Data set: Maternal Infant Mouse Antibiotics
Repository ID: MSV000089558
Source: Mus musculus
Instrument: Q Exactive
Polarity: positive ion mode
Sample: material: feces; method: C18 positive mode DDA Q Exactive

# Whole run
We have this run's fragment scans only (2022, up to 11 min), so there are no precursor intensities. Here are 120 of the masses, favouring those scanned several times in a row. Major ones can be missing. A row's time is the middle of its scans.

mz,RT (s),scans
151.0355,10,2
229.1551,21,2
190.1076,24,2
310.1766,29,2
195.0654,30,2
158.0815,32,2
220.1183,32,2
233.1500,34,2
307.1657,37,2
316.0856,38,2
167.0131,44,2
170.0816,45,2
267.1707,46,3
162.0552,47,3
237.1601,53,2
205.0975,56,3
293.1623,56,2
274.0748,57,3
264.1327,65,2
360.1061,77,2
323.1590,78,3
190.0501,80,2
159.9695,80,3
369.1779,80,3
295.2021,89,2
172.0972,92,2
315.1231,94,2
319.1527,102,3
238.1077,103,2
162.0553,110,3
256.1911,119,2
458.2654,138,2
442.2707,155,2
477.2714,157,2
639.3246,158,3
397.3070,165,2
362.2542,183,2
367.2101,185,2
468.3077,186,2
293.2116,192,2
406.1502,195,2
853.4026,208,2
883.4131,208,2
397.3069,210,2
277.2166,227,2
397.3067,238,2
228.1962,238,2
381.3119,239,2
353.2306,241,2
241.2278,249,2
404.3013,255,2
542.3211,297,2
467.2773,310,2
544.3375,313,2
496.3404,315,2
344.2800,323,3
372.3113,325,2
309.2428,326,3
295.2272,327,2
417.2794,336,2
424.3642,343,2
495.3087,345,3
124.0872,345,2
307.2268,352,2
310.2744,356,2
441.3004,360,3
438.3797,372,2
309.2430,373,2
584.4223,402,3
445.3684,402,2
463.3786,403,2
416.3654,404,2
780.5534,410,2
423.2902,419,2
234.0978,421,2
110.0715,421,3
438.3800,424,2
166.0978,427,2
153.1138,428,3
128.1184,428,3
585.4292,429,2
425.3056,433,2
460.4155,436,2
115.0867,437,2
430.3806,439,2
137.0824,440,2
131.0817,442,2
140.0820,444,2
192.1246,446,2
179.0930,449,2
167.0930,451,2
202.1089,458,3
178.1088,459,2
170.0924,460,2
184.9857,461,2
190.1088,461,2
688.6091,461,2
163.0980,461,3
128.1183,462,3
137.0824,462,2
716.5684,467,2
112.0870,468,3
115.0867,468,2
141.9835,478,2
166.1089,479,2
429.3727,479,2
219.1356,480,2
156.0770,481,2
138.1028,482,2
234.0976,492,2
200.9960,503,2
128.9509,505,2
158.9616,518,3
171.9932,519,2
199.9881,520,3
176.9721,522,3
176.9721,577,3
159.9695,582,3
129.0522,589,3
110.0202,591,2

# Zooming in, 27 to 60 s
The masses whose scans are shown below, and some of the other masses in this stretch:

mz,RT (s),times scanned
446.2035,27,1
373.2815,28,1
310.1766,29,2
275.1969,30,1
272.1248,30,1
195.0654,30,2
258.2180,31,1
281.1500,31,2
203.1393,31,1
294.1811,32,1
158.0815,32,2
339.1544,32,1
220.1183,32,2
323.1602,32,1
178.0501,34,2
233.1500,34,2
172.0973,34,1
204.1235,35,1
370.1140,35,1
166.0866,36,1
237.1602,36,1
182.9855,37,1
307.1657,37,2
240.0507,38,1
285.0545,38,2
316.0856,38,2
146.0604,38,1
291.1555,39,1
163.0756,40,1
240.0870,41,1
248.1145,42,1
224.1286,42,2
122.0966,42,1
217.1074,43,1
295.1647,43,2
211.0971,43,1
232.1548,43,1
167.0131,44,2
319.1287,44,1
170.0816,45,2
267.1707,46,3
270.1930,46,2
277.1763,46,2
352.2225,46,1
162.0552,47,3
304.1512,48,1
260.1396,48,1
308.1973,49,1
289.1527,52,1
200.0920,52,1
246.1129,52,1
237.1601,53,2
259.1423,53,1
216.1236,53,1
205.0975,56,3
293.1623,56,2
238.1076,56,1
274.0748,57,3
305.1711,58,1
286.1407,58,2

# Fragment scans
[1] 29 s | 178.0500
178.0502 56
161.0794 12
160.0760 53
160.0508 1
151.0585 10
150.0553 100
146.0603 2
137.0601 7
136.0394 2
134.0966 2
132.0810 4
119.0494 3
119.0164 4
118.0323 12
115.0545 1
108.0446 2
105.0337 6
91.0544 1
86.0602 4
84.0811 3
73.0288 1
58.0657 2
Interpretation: C9H8NO3+; most likely C9H7NO3 as [M+H]+. No structure assigned. Confidence 0.84.
Peaks:
- 105.0337 C7H5O+ (C2H3NO2 lost)
- 150.0553 C8H8NO2+ (CO lost)
- 178.0502 C9H8NO3+ precursor

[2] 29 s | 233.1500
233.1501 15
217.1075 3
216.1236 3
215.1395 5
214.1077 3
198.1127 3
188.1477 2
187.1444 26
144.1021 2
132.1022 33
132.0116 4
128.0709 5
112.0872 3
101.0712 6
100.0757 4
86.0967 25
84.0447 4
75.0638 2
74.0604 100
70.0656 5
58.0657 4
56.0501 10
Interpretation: Composition C10H21N2O4+; not identified further. Confidence 1.00. Class: Carboxylic acids and derivatives.
Peaks:
- 56.0501 C3H6N+
- 70.0656 C4H8N+
- 74.0604 C3H8NO+
- 86.0967 C5H12N+
- 101.0712 C4H9N2O+
- 128.0709 C6H10NO2+
- 132.1022 C6H14NO2+
- 187.1444 C9H19N2O2+ (CH2O2 lost)
- 215.1395 C10H19N2O3+ (H2O lost)
- 233.1501 C10H21N2O4+ precursor

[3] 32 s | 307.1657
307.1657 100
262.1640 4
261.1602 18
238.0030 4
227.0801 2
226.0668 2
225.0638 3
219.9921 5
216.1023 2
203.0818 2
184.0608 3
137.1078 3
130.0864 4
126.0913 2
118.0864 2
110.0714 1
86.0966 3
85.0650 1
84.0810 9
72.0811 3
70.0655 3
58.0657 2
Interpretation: Best ion formula, uncertain: C16H23N2O4+. Confidence 0.61.
Peaks:
- 58.0657 C3H8N+
- 70.0655 C4H8N+
- 72.0811 C4H10N+
- 84.0810 C5H10N+
- 85.0650 C5H9O+
- 86.0966 C5H12N+
- 118.0864 C5H12NO2+
- 126.0913 C7H12NO+
- 130.0864 C6H12NO2+
- 137.1078 C8H13N2+
- 184.0608 C8H10NO4+
- 203.0818 C11H11N2O2+
- 216.1023 C13H14NO2+ (C3H9NO2 lost)
- 261.1602 C15H21N2O2+ (CH2O2 lost)
- 307.1657 C16H23N2O4+ precursor

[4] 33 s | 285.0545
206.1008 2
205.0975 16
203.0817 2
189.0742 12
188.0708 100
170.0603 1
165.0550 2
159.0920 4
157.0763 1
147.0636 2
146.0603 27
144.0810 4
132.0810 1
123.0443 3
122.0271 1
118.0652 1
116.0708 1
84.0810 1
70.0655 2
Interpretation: [M+H]+ of C11H12N2O5S, probably 3-(1H-indol-3-yl)-2-(sulfoamino)propanoic acid, O=C(O)C(Cc1c[nH]c2ccccc12)NS(=O)(=O)O. Confidence 0.71.
Peaks:
- 146.0603 C9H8NO+
- 159.0920 C10H11N2+ tryptophan immonium
- 188.0708 C11H10NO2+ from *C(Cc1c[nH]c2ccccc12)C(=O)O
- 205.0975 C11H13N2O2+ from *NC(Cc1c[nH]c2ccccc12)C(=O)O
Structure candidates for C11H12N2O5S [M+H]+, most likely first:
- 3-(1H-indol-3-yl)-2-(sulfoamino)propanoic acid, O=C(O)C(Cc1c[nH]c2ccccc12)NS(=O)(=O)O (0.71)
- other (0.29)

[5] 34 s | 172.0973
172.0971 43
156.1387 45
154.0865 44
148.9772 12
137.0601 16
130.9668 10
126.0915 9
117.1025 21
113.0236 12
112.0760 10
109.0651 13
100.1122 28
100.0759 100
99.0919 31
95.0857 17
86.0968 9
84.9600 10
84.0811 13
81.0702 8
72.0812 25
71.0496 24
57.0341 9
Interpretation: Composition C8H14NO3+; not identified further. Confidence 0.98.
Peaks:
- 57.0341 C3H5O+
- 71.0496 C4H7O+
- 72.0812 C4H10N+
- 81.0702 C6H9+ (C2H5NO3 lost)
- 84.0811 C5H10N+ (C3H4O3 lost)
- 86.0968 C5H12N+ (C3H2O3 lost)
- 95.0857 C7H11+ (CH3NO3 lost)
- 100.0759 C5H10NO+ (C3H4O2 lost)
- 100.1122 C6H14N+ (C2O3 lost)
- 109.0651 C7H9O+ (CH5NO2 lost)
- 112.0760 C6H10NO+ (C2H4O2 lost)
- 113.0236 C5H5O3+ (C3H9N lost)
- 126.0915 C7H12NO+ (CH2O2 lost)
- 137.0601 C8H9O2+ (H2O + NH3 lost)
- 154.0865 C8H12NO2+ (H2O lost)
- 172.0971 C8H14NO3+ precursor

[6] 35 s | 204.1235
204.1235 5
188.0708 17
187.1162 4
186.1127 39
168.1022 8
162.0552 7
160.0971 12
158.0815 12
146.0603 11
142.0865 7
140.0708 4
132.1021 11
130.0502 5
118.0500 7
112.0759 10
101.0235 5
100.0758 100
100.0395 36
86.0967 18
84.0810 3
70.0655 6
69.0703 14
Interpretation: Composition C9H18NO4+; not identified further. Confidence 1.00.
Peaks:
- 69.0703 C5H9+
- 70.0655 C4H8N+
- 86.0967 C5H12N+
- 100.0395 C4H6NO2+
- 100.0758 C5H10NO+
- 101.0235 C4H5O3+
- 112.0759 C6H10NO+ (C3H8O3 lost)
- 118.0500 C4H8NO3+ (C5H10O lost)
- 130.0502 C5H8NO3+ (C4H10O lost)
- 132.1021 C6H14NO2+ (C3H4O2 lost)
- 142.0865 C7H12NO2+ (C2H6O2 lost)
- 158.0815 C7H12NO3+ (C2H6O lost)
- 160.0971 C7H14NO3+ (C2H4O lost)
- 168.1022 C9H14NO2+ (2 H2O lost)
- 186.1127 C9H16NO3+ (H2O lost)
- 204.1235 C9H18NO4+ precursor

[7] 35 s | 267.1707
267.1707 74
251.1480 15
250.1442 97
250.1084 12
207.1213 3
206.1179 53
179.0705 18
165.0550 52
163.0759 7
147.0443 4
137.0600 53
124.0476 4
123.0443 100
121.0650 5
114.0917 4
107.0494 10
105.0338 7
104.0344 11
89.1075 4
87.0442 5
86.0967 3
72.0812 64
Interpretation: Composition C14H23N2O3+; not identified further. Confidence 1.00. Class: Phenols.
Peaks:
- 72.0812 C4H10N+
- 87.0442 C4H7O2+
- 104.0344 C3H6NO3+
- 105.0338 C7H5O+
- 107.0494 C7H7O+
- 121.0650 C8H9O+
- 123.0443 C7H7O2+
- 137.0600 C8H9O2+
- 163.0759 C10H11O2+
- 165.0550 C9H9O3+
- 179.0705 C10H11O3+ (C4H12N2 lost)
- 206.1179 C12H16NO2+ (C2H7NO lost)
- 250.1442 C14H20NO3+ (NH3 lost)
- 267.1707 C14H23N2O3+ precursor

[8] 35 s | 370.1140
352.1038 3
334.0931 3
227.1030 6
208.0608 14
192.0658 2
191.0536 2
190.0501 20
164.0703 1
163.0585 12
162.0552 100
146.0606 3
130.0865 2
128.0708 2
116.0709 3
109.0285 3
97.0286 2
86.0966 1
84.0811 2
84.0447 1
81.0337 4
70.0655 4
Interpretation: C16H20NO9+; most likely C16H19NO9 as [M+H]+. No structure assigned. Confidence 0.96.
Peaks:
- 162.0552 C9H8NO2+
- 190.0501 C10H8NO3+
- 208.0608 C10H10NO4+

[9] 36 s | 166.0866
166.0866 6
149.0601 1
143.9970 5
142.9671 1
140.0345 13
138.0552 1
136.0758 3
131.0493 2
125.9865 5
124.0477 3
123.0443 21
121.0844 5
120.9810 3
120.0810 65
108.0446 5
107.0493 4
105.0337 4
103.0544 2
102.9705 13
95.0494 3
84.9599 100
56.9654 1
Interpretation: Tentatively Phenylalanine, NC(Cc1ccccc1)C(=O)O (C9H11NO2, [M+H]+). Much of the strong signal is not assigned to this ion.

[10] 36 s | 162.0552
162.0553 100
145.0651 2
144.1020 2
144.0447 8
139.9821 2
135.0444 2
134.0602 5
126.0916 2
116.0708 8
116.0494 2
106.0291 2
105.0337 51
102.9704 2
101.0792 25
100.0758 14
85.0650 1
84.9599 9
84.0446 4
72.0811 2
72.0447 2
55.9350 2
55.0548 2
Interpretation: Composition C9H8NO2+; not identified further. Confidence 0.95.
Peaks:
- 105.0337 C7H5O+ (C2H3NO lost)
- 134.0602 C8H8NO+ (CO lost)
- 144.0447 C9H6NO+ (H2O lost)
- 162.0553 C9H8NO2+ precursor

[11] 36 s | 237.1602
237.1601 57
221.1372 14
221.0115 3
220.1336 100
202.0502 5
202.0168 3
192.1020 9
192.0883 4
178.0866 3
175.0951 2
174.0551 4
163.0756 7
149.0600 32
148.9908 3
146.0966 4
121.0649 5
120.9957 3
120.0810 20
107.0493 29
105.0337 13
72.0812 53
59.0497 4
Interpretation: Tentatively N-(4-aminobutyl)-3-(4-hydroxyphenyl)propanimidic acid, NCCCCNC(=O)CCc1ccc(O)cc1 (C13H20N2O2, [M+H]+). Confidence 0.53.
Peaks:
- 59.0497 C3H7O+
- 72.0812 C4H10N+
- 105.0337 C7H5O+
- 107.0493 C7H7O+
- 120.0810 C8H10N+
- 121.0649 C8H9O+
- 146.0966 C10H12N+ (C3H9NO2 lost)
- 149.0600 C9H9O2+ (C4H12N2 lost)
- 163.0756 C10H11O2+ (C3H10N2 lost)
- 192.1020 C11H14NO2+ (C2H7N lost)
- 220.1336 C13H18NO2+ (NH3 lost)
- 237.1601 C13H21N2O2+ precursor
Structure candidates for C13H20N2O2 [M+H]+, most likely first:
- N-(4-aminobutyl)-3-(4-hydroxyphenyl)propanimidic acid, NCCCCNC(=O)CCc1ccc(O)cc1 (0.53)
- N-(4-aminobutyl)-3-(2-hydroxyphenyl)propanamide, NCCCCNC(=O)CCc1ccccc1O (0.09)
- other (0.38)

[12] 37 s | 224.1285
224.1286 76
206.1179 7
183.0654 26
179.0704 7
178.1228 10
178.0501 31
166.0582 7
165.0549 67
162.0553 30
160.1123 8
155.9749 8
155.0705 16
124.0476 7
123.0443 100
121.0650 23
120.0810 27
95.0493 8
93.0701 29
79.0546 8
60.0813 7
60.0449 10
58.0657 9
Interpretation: Composition C12H18NO3+; not identified further. This scan alone may not settle the call. Confidence 0.97.
Peaks:
- 58.0657 C3H8N+
- 60.0449 C2H6NO+
- 60.0813 C3H10N+
- 79.0546 C6H7+
- 93.0701 C7H9+
- 95.0493 C6H7O+
- 120.0810 C8H10N+
- 121.0650 C8H9O+
- 123.0443 C7H7O2+
- 155.0705 C8H11O3+ (C4H7N lost)
- 160.1123 C11H14N+ (CH2O2 + H2O lost)
- 162.0553 C9H8NO2+
- 165.0549 C9H9O3+ (C3H9N lost)
- 178.1228 C11H16NO+ (CH2O2 lost)
- 179.0704 C10H11O3+ (C2H7N lost)
- 206.1179 C12H16NO2+ (H2O lost)
- 224.1286 C12H18NO3+ precursor

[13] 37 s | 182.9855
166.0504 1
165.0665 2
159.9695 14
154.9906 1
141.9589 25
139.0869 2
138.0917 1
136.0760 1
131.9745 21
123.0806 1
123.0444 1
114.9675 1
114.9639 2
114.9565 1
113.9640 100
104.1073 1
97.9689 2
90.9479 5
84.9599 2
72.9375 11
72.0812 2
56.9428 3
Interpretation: Reads as inorganic or metal-containing ion. Confidence 0.80.

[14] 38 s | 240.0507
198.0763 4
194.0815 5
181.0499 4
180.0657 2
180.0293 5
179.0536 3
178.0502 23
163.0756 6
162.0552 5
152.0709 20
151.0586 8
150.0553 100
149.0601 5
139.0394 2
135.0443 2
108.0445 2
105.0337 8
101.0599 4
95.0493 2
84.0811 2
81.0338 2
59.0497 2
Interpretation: C10H10NO6+; most likely C10H9NO6 as [M+H]+. No structure assigned. Confidence 0.84.
Peaks:
- 105.0337 C7H5O+
- 149.0601 C9H9O2+ (CHNO4 lost)
- 150.0553 C8H8NO2+ (C2H2O4 lost)
- 152.0709 C8H10NO2+ (C2O4 lost)
- 162.0552 C9H8NO2+ (CH2O4 lost)
- 178.0502 C9H8NO3+ (CH2O3 lost)
- 180.0293 C8H6NO4+ (C2H4O2 lost)
- 181.0499 C9H9O4+ (CHNO2 lost)

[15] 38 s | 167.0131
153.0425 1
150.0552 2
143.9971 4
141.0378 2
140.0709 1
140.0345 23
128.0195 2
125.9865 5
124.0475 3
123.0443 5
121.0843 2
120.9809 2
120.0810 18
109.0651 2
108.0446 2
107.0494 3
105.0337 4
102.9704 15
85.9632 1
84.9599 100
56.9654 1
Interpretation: Reads as calcium adduct ion (CaC5H7N2O2+). Confidence 0.86.

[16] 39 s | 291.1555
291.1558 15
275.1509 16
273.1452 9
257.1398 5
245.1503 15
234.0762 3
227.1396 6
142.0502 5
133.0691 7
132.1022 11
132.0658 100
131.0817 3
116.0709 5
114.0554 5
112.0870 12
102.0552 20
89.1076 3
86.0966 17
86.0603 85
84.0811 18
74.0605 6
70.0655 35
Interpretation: C12H23N2O6+; most likely C12H22N2O6 as [M+H]+. No structure assigned. Confidence 0.96. Class: Carboxylic acids and derivatives.
Peaks:
- 70.0655 C4H8N+
- 74.0605 C3H8NO+
- 84.0811 C5H10N+
- 86.0603 C4H8NO+
- 86.0966 C5H12N+
- 102.0552 C4H8NO2+
- 114.0554 C5H8NO2+
- 116.0709 C5H10NO2+
- 132.0658 C5H10NO3+
- 132.1022 C6H14NO2+
- 142.0502 C6H8NO3+
- 227.1396 C11H19N2O3+ (CH2O2 + H2O lost)
- 245.1503 C11H21N2O4+ (CH2O2 lost)
- 273.1452 C12H21N2O5+ (H2O lost)
- 291.1558 C12H23N2O6+ precursor
Structure candidates for C12H22N2O6 [M+H]+, most likely first:
- CCC(C)C(NC(=O)CNC(C(=O)O)C(C)O)C(=O)O (in silico) (0.07)
- CC(C)CC(NC(=O)CNC(C(=O)O)C(C)O)C(=O)O (in silico) (0.06)
- other (0.87)

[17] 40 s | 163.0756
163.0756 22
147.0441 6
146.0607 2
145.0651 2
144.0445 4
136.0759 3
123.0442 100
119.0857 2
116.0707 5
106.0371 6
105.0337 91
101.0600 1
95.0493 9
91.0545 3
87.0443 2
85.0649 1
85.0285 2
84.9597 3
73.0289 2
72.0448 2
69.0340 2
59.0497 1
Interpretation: Composition C10H11O2+; not identified further. Confidence 1.00.
Peaks:
- 95.0493 C6H7O+ (C4H4O lost)
- 105.0337 C7H5O+ (C3H6O lost)
- 123.0442 C7H7O2+ (C3H4 lost)
- 147.0441 C9H7O2+ (CH4 lost)
- 163.0756 C10H11O2+ precursor

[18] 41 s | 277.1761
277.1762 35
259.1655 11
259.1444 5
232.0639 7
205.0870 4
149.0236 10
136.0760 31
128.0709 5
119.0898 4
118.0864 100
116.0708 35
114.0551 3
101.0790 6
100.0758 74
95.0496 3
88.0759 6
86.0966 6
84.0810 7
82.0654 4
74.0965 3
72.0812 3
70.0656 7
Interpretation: C12H25N2O5+; most likely C12H24N2O5 as [M+H]+. No structure assigned. Confidence 0.98. Class: Carboxylic acids and derivatives.
Peaks:
- 70.0656 C4H8N+
- 82.0654 C5H8N+
- 84.0810 C5H10N+
- 86.0966 C5H12N+
- 88.0759 C4H10NO+
- 100.0758 C5H10NO+
- 116.0708 C5H10NO2+
- 118.0864 C5H12NO2+
- 128.0709 C6H10NO2+
- 136.0760 C8H10NO+
- 149.0236 C8H5O3+
- 259.1655 C12H23N2O4+ (H2O lost)
- 277.1762 C12H25N2O5+ precursor

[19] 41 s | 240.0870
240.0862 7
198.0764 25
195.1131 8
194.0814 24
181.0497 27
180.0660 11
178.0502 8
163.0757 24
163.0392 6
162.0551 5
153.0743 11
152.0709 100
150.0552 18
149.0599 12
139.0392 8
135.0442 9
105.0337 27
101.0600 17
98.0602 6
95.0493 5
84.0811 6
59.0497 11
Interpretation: Formula C11H13NO5, ion [M+H]+. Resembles N-Acetyl-3-hydroxy-L-tyrosine (c1c(CC(NC(C)=O)C(=O)O)ccc(O)c1O) but not peak for peak; possibly an isomer. Class: Carboxylic acids and derivatives.
Peaks:
- 84.0811 C5H10N+
- 135.0442 C8H7O2+
- 139.0392 C7H7O3+
- 152.0709 C8H10NO2+ (C3H4O3 lost)
- 162.0551 C9H8NO2+ (C2H6O3 lost)
- 163.0392 C9H7O3+ (C2H7NO2 lost)
- 180.0660 C9H10NO3+ (C2H4O2 lost)
- 181.0497 C9H9O4+ (C2H5NO lost)
- 194.0814 C10H12NO3+ (CH2O2 lost)
- 198.0764 C9H12NO4+ (C2H2O lost)
- 240.0862 C11H14NO5+ precursor

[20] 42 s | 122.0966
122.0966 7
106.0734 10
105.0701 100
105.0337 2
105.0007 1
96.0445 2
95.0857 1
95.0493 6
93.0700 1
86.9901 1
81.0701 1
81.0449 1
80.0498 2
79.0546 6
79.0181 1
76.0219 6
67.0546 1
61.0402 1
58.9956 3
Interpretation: Composition C8H12N+; not identified further. Confidence 1.00.
Peaks:
- 79.0546 C6H7+ (C2H5N lost)
- 105.0701 C8H9+ (NH3 lost)
- 122.0966 C8H12N+ precursor

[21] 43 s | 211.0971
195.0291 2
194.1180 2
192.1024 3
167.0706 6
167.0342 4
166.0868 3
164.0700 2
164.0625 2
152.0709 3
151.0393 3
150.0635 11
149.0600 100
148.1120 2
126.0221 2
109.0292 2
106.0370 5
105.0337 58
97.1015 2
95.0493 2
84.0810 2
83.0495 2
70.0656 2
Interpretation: C11H15O4+; most likely C11H14O4 as [M+H]+. No structure assigned. Confidence 0.98. Class: Benzene and substituted derivatives.
Peaks:
- 105.0337 C7H5O+
- 149.0600 C9H9O2+ (C2H6O2 lost)
- 167.0342 C8H7O4+ (C3H8 lost)
- 167.0706 C9H11O3+ (C2H4O lost)
Structure candidates for C11H14O4 [M+H]+, most likely first:
- 2-(2-Hydroxyethoxy)ethyl benzoate, O=C(OCCOCCO)c1ccccc1 (0.56)
- other (0.44)

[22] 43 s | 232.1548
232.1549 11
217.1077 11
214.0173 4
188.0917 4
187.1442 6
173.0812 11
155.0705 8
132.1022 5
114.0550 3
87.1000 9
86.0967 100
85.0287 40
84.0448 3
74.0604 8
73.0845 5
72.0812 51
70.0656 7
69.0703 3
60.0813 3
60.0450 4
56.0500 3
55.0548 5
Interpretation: Composition C11H22NO4+; not identified further. Confidence 1.00.
Peaks:
- 55.0548 C4H7+
- 70.0656 C4H8N+
- 72.0812 C4H10N+
- 74.0604 C3H8NO+
- 85.0287 C4H5O2+
- 86.0967 C5H12N+
- 132.1022 C6H14NO2+
- 155.0705 C8H11O3+
- 173.0812 C8H13O4+ (C3H9N lost)
- 232.1549 C11H22NO4+ precursor

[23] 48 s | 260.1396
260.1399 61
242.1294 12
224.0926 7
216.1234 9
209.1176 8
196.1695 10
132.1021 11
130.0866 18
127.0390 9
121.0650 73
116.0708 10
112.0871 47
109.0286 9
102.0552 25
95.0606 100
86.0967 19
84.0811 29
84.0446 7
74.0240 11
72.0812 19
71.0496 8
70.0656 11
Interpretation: C14H18N3O2+; most likely C14H17N3O2 as [M+H]+. No structure assigned. Confidence 0.94.
Peaks:
- 70.0656 C4H8N+
- 71.0496 C4H7O+
- 72.0812 C4H10N+
- 74.0240 C2H4NO2+
- 84.0446 C4H6NO+
- 84.0811 C5H10N+
- 86.0967 C5H12N+
- 95.0606 C5H7N2+
- 102.0552 C4H8NO2+
- 109.0286 C6H5O2+
- 112.0871 C5H10N3+
- 116.0708 C5H10NO2+
- 121.0650 C8H9O+
- 130.0866 C6H12NO2+
- 132.1021 C6H14NO2+
- 242.1294 C14H16N3O+ (H2O lost)
- 260.1399 C14H18N3O2+ precursor
Structure candidates for C14H17N3O2 [M+H]+, most likely first:
- O=C(CCc1ccccc1O)NCCc1cnc[nH]1 (0.18)
- other (0.82)

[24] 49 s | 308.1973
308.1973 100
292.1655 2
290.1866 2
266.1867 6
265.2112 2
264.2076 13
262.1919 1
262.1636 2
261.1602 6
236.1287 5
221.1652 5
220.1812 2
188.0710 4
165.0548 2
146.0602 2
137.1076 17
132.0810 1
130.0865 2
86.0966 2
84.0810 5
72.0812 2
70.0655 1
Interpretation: Composition C16H26N3O3+; not identified further. Confidence 0.99.
Peaks:
- 70.0655 C4H8N+
- 72.0812 C4H10N+
- 84.0810 C5H10N+
- 86.0966 C5H12N+
- 130.0865 C6H12NO2+
- 132.0810 C9H10N+
- 137.1076 C8H13N2+
- 146.0602 C9H8NO+
- 165.0548 C9H9O3+
- 220.1812 C13H22N3+ (C3H4O3 lost)
- 221.1652 C13H21N2O+ (C3H5NO2 lost)
- 236.1287 C13H18NO3+ (C3H8N2 lost)
- 261.1602 C15H21N2O2+ (CH5NO lost)
- 262.1919 C15H24N3O+ (CH2O2 lost)
- 264.2076 C15H26N3O+ (CO2 lost)
- 266.1867 C14H24N3O2+ (C2H2O lost)
- 290.1866 C16H24N3O2+ (H2O lost)
- 292.1655 C15H22N3O3+ (CH4 lost)
- 308.1973 C16H26N3O3+ precursor

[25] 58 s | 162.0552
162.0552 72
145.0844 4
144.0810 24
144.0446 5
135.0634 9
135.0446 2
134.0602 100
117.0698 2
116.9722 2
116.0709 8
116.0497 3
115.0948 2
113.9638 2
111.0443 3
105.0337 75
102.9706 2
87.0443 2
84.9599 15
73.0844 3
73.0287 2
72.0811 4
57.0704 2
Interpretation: Composition C9H8NO2+; not identified further. Confidence 1.00.
Peaks:
- 105.0337 C7H5O+ (C2H3NO lost)
- 134.0602 C8H8NO+ (CO lost)
- 144.0446 C9H6NO+ (H2O lost)
- 162.0552 C9H8NO2+ precursor

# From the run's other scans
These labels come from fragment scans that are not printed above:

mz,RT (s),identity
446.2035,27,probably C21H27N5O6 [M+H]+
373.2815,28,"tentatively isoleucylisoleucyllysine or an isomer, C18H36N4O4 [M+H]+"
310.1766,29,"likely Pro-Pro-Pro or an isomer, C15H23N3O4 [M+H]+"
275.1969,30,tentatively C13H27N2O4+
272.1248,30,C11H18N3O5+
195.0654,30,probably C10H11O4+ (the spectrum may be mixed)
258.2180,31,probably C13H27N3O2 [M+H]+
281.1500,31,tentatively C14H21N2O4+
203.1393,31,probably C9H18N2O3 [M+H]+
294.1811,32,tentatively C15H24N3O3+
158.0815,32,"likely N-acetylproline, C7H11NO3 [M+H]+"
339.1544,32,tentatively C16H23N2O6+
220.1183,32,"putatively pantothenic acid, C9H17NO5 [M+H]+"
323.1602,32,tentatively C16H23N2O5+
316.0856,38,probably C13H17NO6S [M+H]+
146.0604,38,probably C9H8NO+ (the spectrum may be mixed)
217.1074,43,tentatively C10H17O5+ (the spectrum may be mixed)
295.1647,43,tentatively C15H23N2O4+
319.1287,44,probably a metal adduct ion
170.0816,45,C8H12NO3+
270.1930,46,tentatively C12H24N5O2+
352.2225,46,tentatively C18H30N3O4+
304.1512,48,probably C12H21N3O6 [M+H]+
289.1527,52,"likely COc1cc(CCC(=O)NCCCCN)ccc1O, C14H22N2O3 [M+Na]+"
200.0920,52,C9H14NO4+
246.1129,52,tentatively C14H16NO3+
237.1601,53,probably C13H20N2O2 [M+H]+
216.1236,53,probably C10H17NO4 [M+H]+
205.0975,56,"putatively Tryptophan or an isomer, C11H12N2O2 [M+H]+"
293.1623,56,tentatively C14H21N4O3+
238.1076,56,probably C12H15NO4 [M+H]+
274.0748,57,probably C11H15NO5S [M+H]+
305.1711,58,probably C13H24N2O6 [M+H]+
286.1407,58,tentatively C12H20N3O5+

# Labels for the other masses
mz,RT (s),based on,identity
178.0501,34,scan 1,probably C9H7NO3 [M+H]+
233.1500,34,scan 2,C10H21N2O4+
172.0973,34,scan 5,C8H14NO3+
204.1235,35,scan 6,C9H18NO4+
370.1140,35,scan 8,probably C16H19NO9 [M+H]+
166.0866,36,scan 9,"tentatively Phenylalanine, C9H11NO2 [M+H]+ (the spectrum may be mixed)"
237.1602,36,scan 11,"tentatively N-(4-aminobutyl)-3-(4-hydroxyphenyl)propanimidic acid, C13H20N2O2 [M+H]+"
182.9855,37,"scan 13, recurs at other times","probably an inorganic or metal-containing ion (perhaps background, or a peak's tail)"
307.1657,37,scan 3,tentatively C16H23N2O4+
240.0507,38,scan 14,probably C10H9NO6 [M+H]+
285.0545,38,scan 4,"likely 3-(1H-indol-3-yl)-2-(sulfoamino)propanoic acid, C11H12N2O5S [M+H]+"
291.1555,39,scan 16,probably C12H22N2O6 [M+H]+
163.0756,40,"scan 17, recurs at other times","C10H11O2+ (perhaps background, or a peak's tail)"
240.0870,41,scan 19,"tentatively N-Acetyl-3-hydroxy-L-tyrosine or an isomer, C11H13NO5 [M+H]+"
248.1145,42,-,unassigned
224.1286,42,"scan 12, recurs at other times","probably C12H18NO3+ (perhaps background, or a peak's tail)"
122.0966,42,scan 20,C8H12N+
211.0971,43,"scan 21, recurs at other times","probably C11H14O4 [M+H]+ (perhaps background, or a peak's tail)"
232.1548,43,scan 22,C11H22NO4+
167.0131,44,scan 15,probably a calcium adduct ion
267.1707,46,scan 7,C14H23N2O3+
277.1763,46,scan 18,probably C12H24N2O5 [M+H]+
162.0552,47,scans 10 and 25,C9H8NO2+
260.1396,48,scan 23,probably C14H17N3O2 [M+H]+
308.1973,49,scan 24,C16H26N3O3+
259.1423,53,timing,probably [M+Na]+ of the molecule that gives 237.1601 (C13H20N2O2)

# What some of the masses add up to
- At 53 s, 2 masses probably come from one molecule, C13H20N2O2: 237.1601 [M+H]+ and 259.1423 [M+Na]+.